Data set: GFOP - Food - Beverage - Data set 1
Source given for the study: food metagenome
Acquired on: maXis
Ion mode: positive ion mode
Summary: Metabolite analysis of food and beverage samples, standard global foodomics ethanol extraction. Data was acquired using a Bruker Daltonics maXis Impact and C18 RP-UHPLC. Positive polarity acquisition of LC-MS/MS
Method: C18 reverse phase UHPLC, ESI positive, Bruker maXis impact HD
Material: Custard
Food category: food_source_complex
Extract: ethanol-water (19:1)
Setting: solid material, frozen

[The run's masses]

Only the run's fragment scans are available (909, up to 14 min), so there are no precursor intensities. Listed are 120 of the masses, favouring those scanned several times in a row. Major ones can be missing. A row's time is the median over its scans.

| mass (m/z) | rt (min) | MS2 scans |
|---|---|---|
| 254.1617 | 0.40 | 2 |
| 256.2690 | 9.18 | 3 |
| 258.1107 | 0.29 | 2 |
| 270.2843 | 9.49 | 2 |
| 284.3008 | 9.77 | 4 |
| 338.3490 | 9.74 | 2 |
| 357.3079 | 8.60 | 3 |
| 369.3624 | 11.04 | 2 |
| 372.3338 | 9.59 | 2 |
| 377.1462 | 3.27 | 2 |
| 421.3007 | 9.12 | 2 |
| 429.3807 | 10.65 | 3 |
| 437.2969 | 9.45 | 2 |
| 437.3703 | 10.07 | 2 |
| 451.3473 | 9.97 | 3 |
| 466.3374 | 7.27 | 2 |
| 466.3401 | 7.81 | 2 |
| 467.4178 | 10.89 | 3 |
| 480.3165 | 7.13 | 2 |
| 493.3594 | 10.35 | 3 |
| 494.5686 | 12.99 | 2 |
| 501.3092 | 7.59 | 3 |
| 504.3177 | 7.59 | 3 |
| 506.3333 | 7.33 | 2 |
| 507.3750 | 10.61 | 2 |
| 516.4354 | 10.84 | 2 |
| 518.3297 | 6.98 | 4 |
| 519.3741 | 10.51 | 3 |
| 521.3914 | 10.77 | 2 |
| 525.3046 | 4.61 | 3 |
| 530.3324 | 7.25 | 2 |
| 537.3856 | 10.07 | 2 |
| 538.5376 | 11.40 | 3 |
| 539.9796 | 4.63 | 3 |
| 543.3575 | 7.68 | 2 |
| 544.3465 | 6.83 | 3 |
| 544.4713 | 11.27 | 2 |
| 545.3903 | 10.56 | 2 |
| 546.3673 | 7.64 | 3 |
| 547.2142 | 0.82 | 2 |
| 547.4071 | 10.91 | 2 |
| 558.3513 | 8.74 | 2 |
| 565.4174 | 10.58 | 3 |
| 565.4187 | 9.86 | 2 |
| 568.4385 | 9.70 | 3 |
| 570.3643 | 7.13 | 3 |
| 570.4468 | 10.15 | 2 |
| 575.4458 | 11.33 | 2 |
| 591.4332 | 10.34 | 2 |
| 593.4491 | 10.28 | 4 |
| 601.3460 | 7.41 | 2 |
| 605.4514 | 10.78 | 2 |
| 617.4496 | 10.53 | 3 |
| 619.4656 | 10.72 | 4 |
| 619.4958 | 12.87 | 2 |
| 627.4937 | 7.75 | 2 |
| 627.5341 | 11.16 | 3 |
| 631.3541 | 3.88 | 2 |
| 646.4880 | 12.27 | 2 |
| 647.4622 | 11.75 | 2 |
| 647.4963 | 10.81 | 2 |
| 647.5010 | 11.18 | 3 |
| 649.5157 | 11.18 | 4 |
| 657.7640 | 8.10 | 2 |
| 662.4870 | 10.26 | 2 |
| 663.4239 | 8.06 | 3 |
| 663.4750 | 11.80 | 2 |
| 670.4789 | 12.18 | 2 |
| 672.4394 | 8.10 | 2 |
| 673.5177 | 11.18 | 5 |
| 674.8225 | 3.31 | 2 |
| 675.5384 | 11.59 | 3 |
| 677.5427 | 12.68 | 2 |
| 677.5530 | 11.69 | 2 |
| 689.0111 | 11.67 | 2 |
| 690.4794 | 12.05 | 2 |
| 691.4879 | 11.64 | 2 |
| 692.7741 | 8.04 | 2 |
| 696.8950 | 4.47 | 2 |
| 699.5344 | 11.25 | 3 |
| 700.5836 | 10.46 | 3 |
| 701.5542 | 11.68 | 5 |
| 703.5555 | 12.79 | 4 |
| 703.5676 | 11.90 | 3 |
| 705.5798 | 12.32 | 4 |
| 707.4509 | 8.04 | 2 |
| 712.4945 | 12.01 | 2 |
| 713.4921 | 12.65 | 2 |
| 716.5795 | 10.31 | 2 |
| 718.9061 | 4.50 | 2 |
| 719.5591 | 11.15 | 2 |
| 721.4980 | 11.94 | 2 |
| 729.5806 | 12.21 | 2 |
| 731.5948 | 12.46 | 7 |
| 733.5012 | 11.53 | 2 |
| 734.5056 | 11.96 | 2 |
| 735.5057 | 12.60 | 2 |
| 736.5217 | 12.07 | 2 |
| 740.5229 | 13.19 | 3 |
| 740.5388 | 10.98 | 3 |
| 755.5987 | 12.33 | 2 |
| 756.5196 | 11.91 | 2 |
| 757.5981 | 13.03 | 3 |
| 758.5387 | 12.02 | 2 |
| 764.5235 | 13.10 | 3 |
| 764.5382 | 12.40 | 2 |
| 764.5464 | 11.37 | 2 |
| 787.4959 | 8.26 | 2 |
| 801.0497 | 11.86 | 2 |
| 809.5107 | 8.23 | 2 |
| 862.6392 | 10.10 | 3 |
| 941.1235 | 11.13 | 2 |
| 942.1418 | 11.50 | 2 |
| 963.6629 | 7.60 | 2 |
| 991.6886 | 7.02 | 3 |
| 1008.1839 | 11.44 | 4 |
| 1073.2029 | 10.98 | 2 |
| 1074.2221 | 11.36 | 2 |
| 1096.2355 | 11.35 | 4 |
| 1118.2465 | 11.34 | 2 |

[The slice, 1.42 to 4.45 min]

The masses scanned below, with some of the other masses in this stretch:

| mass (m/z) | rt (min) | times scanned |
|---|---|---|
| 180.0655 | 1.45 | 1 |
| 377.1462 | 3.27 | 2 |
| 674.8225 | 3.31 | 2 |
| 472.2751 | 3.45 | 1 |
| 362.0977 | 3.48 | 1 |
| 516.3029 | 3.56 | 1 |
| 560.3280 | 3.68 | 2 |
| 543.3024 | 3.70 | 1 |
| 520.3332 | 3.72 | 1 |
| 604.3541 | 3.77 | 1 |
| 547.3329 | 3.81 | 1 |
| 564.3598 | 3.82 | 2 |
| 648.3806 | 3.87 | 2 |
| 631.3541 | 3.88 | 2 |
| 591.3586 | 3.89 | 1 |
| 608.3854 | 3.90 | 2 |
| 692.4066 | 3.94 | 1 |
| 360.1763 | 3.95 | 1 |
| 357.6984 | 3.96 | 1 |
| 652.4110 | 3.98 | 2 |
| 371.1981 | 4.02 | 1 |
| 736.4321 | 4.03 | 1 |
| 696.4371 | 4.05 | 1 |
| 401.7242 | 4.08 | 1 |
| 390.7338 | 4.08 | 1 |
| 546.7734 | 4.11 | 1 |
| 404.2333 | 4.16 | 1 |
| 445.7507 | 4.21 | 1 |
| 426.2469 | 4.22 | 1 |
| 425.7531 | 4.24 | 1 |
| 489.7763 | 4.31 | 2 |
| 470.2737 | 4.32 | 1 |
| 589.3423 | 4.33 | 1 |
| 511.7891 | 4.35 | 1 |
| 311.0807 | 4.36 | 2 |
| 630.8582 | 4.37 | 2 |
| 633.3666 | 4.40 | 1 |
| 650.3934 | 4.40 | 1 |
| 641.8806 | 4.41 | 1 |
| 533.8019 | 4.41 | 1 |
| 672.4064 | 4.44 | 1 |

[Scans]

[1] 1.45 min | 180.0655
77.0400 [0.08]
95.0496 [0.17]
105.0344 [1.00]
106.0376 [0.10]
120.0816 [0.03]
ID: Ion formula C9H10NO3+; adduct and structure open. Estimated probability 1.00. Class: Benzene and substituted derivatives.
Peak formulas, by exact mass:
  95.0496 = C6H7O+
  105.0344 = C7H5O+

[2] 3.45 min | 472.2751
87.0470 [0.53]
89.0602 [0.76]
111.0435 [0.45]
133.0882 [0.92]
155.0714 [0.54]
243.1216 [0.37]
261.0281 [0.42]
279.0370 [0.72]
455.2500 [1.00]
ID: Ion formula C20H42NO11+; adduct and structure open. Estimated probability 0.92.
Peak formulas, by exact mass:
  89.0602 = C4H9O2+
  111.0435 = C6H7O2+
  155.0714 = C8H11O3+
  243.1216 = C12H19O5+
  455.2500 = C20H39O11+

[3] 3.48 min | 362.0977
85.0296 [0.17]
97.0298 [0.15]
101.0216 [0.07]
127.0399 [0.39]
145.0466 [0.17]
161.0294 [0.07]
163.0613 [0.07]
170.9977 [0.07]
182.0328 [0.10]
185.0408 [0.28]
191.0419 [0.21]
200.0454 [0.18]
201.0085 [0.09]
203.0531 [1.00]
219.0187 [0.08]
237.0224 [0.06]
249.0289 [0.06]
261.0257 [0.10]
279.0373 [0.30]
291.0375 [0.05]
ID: Precursor loses C6H10O5 to 200.0454, C6H12O6 to 182.0328. Fragments with one fitting formula: 127.0399 C6H7O3+, 85.0296 C4H5O2+. Formula: undetermined. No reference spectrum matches.

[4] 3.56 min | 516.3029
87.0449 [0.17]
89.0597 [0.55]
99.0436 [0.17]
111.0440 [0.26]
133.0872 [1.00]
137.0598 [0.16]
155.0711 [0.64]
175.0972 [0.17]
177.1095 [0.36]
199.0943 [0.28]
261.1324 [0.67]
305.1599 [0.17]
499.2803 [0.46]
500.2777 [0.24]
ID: Ion C22H46NO12+, likely [M+NH4]+ of C22H42O12; structure open. Estimated probability 0.90.
Ranked candidates for C22H42O12 [M+NH4]+:
  OCCOCCOCCOCCOC1COC2C(OCCOCCOCCOCCO)COC12, p=0.35
  O=C(CCCCC(=O)OCCOCCOCCOCCO)OCCOCCOCCOCCO, p=0.16
  none of these, p=0.49
Peak formulas, by exact mass:
  87.0449 = C4H7O2+
  89.0597 = C4H9O2+
  99.0436 = C5H7O2+
  111.0440 = C6H7O2+
  133.0872 = C6H13O3+
  137.0598 = C8H9O2+
  155.0711 = C8H11O3+
  175.0972 = C8H15O4+
  261.1324 = C12H21O6+

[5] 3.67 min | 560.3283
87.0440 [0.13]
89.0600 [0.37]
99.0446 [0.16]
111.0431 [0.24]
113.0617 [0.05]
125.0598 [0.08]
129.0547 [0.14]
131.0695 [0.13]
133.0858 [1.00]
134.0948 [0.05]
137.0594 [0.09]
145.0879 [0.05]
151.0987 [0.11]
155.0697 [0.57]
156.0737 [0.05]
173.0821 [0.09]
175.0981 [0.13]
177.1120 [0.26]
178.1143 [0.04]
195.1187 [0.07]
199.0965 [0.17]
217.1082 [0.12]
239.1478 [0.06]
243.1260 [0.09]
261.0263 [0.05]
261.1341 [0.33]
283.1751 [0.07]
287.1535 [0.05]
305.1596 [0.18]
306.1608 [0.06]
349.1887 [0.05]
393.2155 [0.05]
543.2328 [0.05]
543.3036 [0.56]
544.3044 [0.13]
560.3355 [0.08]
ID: Ion C24H50NO13+, likely [M+NH4]+ of C24H46O13; structure open. Estimated probability 0.97.
Peak formulas, by exact mass:
  87.0440 = C4H7O2+
  89.0600 = C4H9O2+
  99.0446 = C5H7O2+
  111.0431 = C6H7O2+
  125.0598 = C7H9O2+
  129.0547 = C6H9O3+
  131.0695 = C6H11O3+
  133.0858 = C6H13O3+
  137.0594 = C8H9O2+
  151.0987 = C9H13NO+•
  155.0697 = C8H11O3+
  173.0821 = C8H13O4+
  175.0981 = C8H15O4+
  177.1120 = C8H17O4+
  199.0965 = C10H15O4+
  217.1082 = C10H17O5+
  239.1478 = C10H23O6+
  261.0263 = C9H9O9+
  261.1341 = C12H21O6+
  283.1751 = C12H27O7+
  305.1596 = C14H25O7+
  543.3036 = C24H47O13+

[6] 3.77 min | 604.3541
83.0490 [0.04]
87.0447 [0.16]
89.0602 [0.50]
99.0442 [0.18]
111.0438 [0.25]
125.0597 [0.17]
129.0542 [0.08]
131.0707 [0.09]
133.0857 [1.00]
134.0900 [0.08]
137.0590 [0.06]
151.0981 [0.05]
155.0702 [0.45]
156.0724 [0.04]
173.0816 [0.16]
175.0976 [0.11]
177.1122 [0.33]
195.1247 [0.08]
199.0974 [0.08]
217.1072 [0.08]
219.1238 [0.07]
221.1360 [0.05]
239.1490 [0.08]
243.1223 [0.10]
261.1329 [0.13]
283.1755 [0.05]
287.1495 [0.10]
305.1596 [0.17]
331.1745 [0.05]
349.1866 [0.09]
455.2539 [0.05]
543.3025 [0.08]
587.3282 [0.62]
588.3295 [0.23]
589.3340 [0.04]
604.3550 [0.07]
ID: Ion C26H54NO14+, likely [M+NH4]+ of C26H50O14; structure open. Estimated probability 0.94.
Peak formulas, by exact mass:
  83.0490 = C5H7O+
  87.0447 = C4H7O2+
  89.0602 = C4H9O2+
  99.0442 = C5H7O2+
  111.0438 = C6H7O2+
  125.0597 = C7H9O2+
  129.0542 = C6H9O3+
  131.0707 = C6H11O3+
  133.0857 = C6H13O3+
  137.0590 = C8H9O2+
  155.0702 = C8H11O3+
  173.0816 = C8H13O4+
  175.0976 = C8H15O4+
  177.1122 = C8H17O4+
  199.0974 = C10H15O4+
  217.1072 = C10H17O5+
  219.1238 = C10H19O5+
  239.1490 = C10H23O6+
  243.1223 = C12H19O5+
  261.1329 = C12H21O6+
  283.1755 = C12H27O7+
  287.1495 = C14H23O6+
  305.1596 = C14H25O7+
  331.1745 = C16H27O7+
  543.3025 = C24H47O13+
  587.3282 = C26H51O14+
  604.3550 = precursor

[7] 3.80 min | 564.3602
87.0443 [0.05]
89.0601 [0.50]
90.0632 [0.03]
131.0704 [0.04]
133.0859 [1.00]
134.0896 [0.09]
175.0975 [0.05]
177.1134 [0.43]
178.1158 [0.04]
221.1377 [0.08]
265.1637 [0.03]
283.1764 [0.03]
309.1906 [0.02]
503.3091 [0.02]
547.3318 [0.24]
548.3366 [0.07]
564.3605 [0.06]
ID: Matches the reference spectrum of dodecaethylene glycol. Formula C24H50O13, ion [M+NH4]+, structure OCCOCCOCCOCCOCCOCCOCCOCCOCCOCCOCCOCCO. Compound class: Organic oxygen compounds / Organooxygen compounds.
Peak formulas, by exact mass:
  87.0443 = C4H7O2+
  89.0601 = C4H9O2+
  131.0704 = C6H11O3+
  133.0859 = C6H13O3+
  175.0975 = C8H15O4+
  177.1134 = C8H17O4+
  221.1377 = C10H21O5+
  265.1637 = C12H25O6+
  309.1906 = C14H29O7+
  547.3318 = C24H51O13+
  564.3605 = precursor

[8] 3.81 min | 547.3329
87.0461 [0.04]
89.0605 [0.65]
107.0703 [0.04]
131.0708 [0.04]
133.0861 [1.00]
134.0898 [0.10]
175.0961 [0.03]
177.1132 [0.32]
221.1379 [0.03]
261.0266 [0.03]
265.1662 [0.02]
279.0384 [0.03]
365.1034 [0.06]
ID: Comes out with scan 7, and the two masses fit one molecule, C24H50O13, as [M+NH4]+ there and [M+H]+ here. The ion is then C24H51O13+.
Peak formulas, by exact mass:
  89.0605 = C4H9O2+
  107.0703 = C4H11O3+
  133.0861 = C6H13O3+
  177.1132 = C8H17O4+

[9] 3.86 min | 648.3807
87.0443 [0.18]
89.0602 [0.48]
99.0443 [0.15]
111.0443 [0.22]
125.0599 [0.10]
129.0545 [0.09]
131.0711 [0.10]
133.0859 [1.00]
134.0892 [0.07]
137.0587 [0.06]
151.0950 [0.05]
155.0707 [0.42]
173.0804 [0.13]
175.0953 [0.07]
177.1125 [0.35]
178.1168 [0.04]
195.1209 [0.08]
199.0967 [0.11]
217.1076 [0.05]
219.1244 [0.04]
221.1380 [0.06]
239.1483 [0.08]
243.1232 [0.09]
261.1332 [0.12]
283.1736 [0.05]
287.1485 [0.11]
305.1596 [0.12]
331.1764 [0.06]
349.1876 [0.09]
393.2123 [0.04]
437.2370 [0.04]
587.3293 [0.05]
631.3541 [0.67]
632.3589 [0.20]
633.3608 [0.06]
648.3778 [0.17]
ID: Ion C28H58NO15+, likely [M+NH4]+ of C28H54O15; structure open. Estimated probability 0.94.
Ranked candidates for C28H54O15 [M+NH4]+:
  OCCOCCOCCOCCOCCOCCOC1COC2C(OCCOCCOCCOCCOCCO)COC12 (in silico), p=0.08
  O=C(O)CCCCC(=O)OCCOCCOCCOCCOCCOCCOCCOCCOCCOCCOCCO, p=0.05
  none of these, p=0.87
Peak formulas, by exact mass:
  87.0443 = C4H7O2+
  89.0602 = C4H9O2+
  99.0443 = C5H7O2+
  111.0443 = C6H7O2+
  125.0599 = C7H9O2+
  129.0545 = C6H9O3+
  131.0711 = C6H11O3+
  133.0859 = C6H13O3+
  155.0707 = C8H11O3+
  173.0804 = C8H13O4+
  177.1125 = C8H17O4+
  199.0967 = C10H15O4+
  217.1076 = C10H17O5+
  221.1380 = C10H21O5+
  239.1483 = C10H23O6+
  243.1232 = C12H19O5+
  261.1332 = C12H21O6+
  283.1736 = C12H27O7+
  287.1485 = C14H23O6+
  305.1596 = C14H25O7+
  331.1764 = C16H27O7+
  349.1876 = C16H29O8+
  587.3293 = C26H51O14+
  631.3541 = C28H55O15+
  648.3778 = precursor

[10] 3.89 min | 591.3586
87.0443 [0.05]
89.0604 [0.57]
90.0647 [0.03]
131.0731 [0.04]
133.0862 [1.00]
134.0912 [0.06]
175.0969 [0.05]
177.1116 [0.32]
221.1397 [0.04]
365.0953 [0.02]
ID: Level 2: HO-PEG13-OH | C26H54O14 | [M+H]+ | OCCOCCOCCOCCOCCOCCOCCOCCOCCOCCOCCOCCOCCO.
Peak formulas, by exact mass:
  87.0443 = C4H7O2+
  89.0604 = C4H9O2+
  133.0862 = C6H13O3+
  175.0969 = C8H15O4+
  177.1116 = C8H17O4+
  221.1397 = C10H21O5+

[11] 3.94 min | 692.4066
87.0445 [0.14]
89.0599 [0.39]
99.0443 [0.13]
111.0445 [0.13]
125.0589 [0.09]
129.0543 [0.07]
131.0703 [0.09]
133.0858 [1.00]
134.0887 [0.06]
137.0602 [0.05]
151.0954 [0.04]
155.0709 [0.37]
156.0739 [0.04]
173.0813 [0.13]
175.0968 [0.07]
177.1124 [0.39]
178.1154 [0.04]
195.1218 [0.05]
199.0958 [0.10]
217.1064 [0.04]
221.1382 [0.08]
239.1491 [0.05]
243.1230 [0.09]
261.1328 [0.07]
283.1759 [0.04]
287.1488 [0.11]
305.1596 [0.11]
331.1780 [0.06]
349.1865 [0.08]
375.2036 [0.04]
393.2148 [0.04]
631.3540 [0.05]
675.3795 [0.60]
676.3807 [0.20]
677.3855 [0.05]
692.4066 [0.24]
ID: Ion C30H62NO16+, likely [M+NH4]+ of C30H58O16; structure open. Estimated probability 0.92.
Ranked candidates for C30H58O16 [M+NH4]+:
  OCCOCCOCCOCCOCCOCCOC1COC2C(OCCOCCOCCOCCOCCOCCO)COC12 (in silico), p=0.08
  O=C(O)CCCCC(=O)OCCOCCOCCOCCOCCOCCOCCOCCOCCOCCOCCOCCO, p=0.04
  O=C(CCCCC(=O)OCCOCCOCCOCCOCCOCCO)OCCOCCOCCOCCOCCOCCO (in silico), p=0.03
  none of these, p=0.85
Peak formulas, by exact mass:
  87.0445 = C4H7O2+
  89.0599 = C4H9O2+
  99.0443 = C5H7O2+
  111.0445 = C6H7O2+
  125.0589 = C7H9O2+
  129.0543 = C6H9O3+
  131.0703 = C6H11O3+
  133.0858 = C6H13O3+
  137.0602 = C8H9O2+
  155.0709 = C8H11O3+
  173.0813 = C8H13O4+
  175.0968 = C8H15O4+
  177.1124 = C8H17O4+
  195.1218 = C8H19O5+
  199.0958 = C10H15O4+
  217.1064 = C10H17O5+
  221.1382 = C10H21O5+
  239.1491 = C10H23O6+
  243.1230 = C12H19O5+
  261.1328 = C12H21O6+
  283.1759 = C12H27O7+
  287.1488 = C14H23O6+
  305.1596 = C14H25O7+
  349.1865 = C16H29O8+
  631.3540 = C28H55O15+
  675.3795 = C30H59O16+
  692.4066 = precursor

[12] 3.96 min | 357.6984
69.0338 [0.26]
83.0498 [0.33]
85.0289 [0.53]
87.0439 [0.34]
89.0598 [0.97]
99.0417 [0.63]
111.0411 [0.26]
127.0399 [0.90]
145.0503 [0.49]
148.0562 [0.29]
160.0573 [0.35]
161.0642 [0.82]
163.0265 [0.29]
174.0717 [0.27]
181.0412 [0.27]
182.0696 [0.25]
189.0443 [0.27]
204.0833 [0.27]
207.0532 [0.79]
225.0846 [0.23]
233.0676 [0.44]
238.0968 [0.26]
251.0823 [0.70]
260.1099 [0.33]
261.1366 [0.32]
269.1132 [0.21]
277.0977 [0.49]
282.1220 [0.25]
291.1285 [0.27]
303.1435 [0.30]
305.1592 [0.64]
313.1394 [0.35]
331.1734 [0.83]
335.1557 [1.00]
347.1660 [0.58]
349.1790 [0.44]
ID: Fragments with one fitting formula: 127.0399 C6H7O3+, 89.0598 C4H9O2+, 87.0439 C4H7O2+, 85.0289 C4H5O2+, 83.0498 C5H7O+. Formula: undetermined. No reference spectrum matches.

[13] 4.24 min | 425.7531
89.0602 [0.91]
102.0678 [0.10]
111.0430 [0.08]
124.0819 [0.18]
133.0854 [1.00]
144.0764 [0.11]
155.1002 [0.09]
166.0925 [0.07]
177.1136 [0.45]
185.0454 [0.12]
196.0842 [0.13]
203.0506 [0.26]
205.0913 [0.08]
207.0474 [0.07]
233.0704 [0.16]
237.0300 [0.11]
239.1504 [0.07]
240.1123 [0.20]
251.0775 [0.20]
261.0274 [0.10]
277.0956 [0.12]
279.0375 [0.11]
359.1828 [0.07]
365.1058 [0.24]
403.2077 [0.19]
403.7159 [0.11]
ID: Fragments with one fitting formula: 144.0764 C5H10N3O2+, 89.0602 C4H9O2+. Formula: undetermined. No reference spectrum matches.

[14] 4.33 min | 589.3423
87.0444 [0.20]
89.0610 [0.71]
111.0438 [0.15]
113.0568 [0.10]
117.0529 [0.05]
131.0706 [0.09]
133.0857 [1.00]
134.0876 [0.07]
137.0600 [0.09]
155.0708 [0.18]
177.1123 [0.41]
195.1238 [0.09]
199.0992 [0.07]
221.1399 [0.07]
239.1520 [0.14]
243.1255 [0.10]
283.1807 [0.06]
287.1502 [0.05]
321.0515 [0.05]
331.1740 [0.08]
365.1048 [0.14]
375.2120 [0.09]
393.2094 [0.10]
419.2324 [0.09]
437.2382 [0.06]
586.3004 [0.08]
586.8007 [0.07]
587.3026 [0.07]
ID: Fragments with one fitting formula: 89.0610 C4H9O2+, 87.0444 C4H7O2+. Formula: undetermined. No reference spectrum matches.

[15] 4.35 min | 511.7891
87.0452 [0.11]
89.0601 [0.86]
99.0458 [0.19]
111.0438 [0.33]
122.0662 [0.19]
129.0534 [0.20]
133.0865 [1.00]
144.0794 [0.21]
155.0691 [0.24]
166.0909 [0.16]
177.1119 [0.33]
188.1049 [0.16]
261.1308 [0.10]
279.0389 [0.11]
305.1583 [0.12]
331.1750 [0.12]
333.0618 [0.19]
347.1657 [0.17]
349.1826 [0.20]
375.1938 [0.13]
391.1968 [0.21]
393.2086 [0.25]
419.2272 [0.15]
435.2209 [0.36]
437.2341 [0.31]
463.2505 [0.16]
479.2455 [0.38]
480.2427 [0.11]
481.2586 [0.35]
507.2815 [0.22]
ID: Fragments with one fitting formula: 89.0601 C4H9O2+, 87.0452 C4H7O2+. Formula: undetermined. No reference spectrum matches.

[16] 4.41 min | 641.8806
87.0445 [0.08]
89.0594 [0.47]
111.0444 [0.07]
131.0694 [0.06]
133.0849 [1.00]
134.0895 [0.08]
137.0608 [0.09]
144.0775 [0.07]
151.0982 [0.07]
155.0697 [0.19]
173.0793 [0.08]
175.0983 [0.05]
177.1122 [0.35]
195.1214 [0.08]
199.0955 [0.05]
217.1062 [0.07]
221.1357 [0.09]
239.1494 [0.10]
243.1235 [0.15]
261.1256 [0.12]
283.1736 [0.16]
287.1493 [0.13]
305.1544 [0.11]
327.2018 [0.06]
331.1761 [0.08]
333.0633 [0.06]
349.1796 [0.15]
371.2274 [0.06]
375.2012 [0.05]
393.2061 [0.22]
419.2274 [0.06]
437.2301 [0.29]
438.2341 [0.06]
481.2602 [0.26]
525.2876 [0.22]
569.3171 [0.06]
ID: Fragments with one fitting formula: 89.0594 C4H9O2+, 87.0445 C4H7O2+. Formula: undetermined. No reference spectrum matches.

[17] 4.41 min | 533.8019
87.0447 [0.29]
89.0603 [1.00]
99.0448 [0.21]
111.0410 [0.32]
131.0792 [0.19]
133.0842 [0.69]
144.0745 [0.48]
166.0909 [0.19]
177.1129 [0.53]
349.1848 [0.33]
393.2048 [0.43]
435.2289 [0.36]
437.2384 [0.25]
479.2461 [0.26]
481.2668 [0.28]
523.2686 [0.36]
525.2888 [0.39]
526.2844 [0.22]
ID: Fragments with one fitting formula: 99.0448 C5H7O2+, 89.0603 C4H9O2+, 87.0447 C4H7O2+. Formula: undetermined. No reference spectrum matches.

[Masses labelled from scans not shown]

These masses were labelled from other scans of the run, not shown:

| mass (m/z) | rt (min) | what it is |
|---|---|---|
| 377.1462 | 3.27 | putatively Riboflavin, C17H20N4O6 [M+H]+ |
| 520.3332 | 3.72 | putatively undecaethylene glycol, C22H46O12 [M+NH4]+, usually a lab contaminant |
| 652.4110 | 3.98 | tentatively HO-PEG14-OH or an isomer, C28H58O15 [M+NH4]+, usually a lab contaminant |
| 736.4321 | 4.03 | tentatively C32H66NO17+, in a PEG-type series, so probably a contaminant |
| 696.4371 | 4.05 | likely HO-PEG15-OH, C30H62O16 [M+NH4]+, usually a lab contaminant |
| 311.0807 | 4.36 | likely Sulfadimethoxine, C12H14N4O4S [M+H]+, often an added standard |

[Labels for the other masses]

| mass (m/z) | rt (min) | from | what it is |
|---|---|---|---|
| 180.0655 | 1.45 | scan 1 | C9H10NO3+ |
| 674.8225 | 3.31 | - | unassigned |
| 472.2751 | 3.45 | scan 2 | C20H42NO11+, in a PEG-type series, so probably a contaminant |
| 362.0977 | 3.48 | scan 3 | unassigned |
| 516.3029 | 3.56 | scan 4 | probably C22H42O12 [M+NH4]+, in a PEG-type series, so probably a contaminant |
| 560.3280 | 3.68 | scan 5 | probably C24H46O13 [M+NH4]+, in a PEG-type series, so probably a contaminant |
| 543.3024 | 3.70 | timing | probably [M+H]+ of the molecule that gives 560.3280 (C24H46O13), in a PEG-type series, so probably a contaminant |
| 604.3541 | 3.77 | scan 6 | probably C26H50O14 [M+NH4]+, in a PEG-type series, so probably a contaminant |
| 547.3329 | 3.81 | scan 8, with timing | probably [M+H]+ of the molecule that gives 564.3598 (putatively dodecaethylene glycol), usually a lab contaminant |
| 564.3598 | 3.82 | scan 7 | putatively dodecaethylene glycol, C24H50O13 [M+NH4]+, usually a lab contaminant |
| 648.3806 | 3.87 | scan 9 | probably C28H54O15 [M+NH4]+, in a PEG-type series, so probably a contaminant |
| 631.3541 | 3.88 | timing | probably [M+H]+ of the molecule that gives 648.3806 (C28H54O15), in a PEG-type series, so probably a contaminant |
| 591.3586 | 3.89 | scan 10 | putatively HO-PEG13-OH, C26H54O14 [M+H]+, usually a lab contaminant |
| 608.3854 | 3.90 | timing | probably [M+NH4]+ of the molecule that gives 591.3586 (putatively HO-PEG13-OH), usually a lab contaminant |
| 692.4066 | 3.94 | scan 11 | probably C30H58O16 [M+NH4]+, in a PEG-type series, so probably a contaminant |
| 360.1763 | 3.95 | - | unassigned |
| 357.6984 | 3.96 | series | probably a PEG-type polymer or detergent, one of a series with steps of C2H4O |
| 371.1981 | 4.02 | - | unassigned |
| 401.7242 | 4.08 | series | probably a PEG-type polymer or detergent, one of a series with steps of C2H4O |
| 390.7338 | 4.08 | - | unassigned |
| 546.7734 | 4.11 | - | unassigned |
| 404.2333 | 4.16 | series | probably a PEG-type polymer or detergent, one of a series with steps of C2H4O |
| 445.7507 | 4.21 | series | probably a PEG-type polymer or detergent, one of a series with steps of C2H4O |
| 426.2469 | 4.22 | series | probably a PEG-type polymer or detergent, one of a series with steps of C2H4O |
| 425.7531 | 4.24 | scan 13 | unassigned |
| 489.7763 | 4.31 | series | probably a PEG-type polymer or detergent, one of a series with steps of C2H4O |
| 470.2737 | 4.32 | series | probably a PEG-type polymer or detergent, one of a series with steps of C2H4O |
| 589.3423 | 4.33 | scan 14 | unassigned |
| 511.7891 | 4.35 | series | probably a PEG-type polymer or detergent, one of a series with steps of C2H4O |
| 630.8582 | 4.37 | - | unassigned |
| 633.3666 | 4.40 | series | probably a PEG-type polymer or detergent, one of a series with steps of C2H4O |
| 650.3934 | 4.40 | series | probably a PEG-type polymer or detergent, one of a series with steps of C2H4O |
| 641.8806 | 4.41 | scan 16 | unassigned |
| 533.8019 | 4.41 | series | probably a PEG-type polymer or detergent, one of a series with steps of C2H4O |
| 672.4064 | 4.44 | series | probably a PEG-type polymer or detergent, one of a series with steps of C2H4O |

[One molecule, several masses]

- At 3.68 min, 2 masses probably come from one molecule, C24H46O13, in a PEG-type series, so probably a contaminant: 560.3280 [M+NH4]+ and 543.3024 [M+H]+.
- At 3.82 min, 2 masses probably come from one molecule, putatively dodecaethylene glycol (C24H50O13), usually a lab contaminant: 564.3598 [M+NH4]+ and 547.3329 [M+H]+.
- At 3.87 min, 2 masses probably come from one molecule, C28H54O15, in a PEG-type series, so probably a contaminant: 648.3806 [M+NH4]+ and 631.3541 [M+H]+.
- At 3.89 min, 2 masses probably come from one molecule, putatively HO-PEG13-OH (C26H54O14), usually a lab contaminant: 591.3586 [M+H]+ and 608.3854 [M+NH4]+.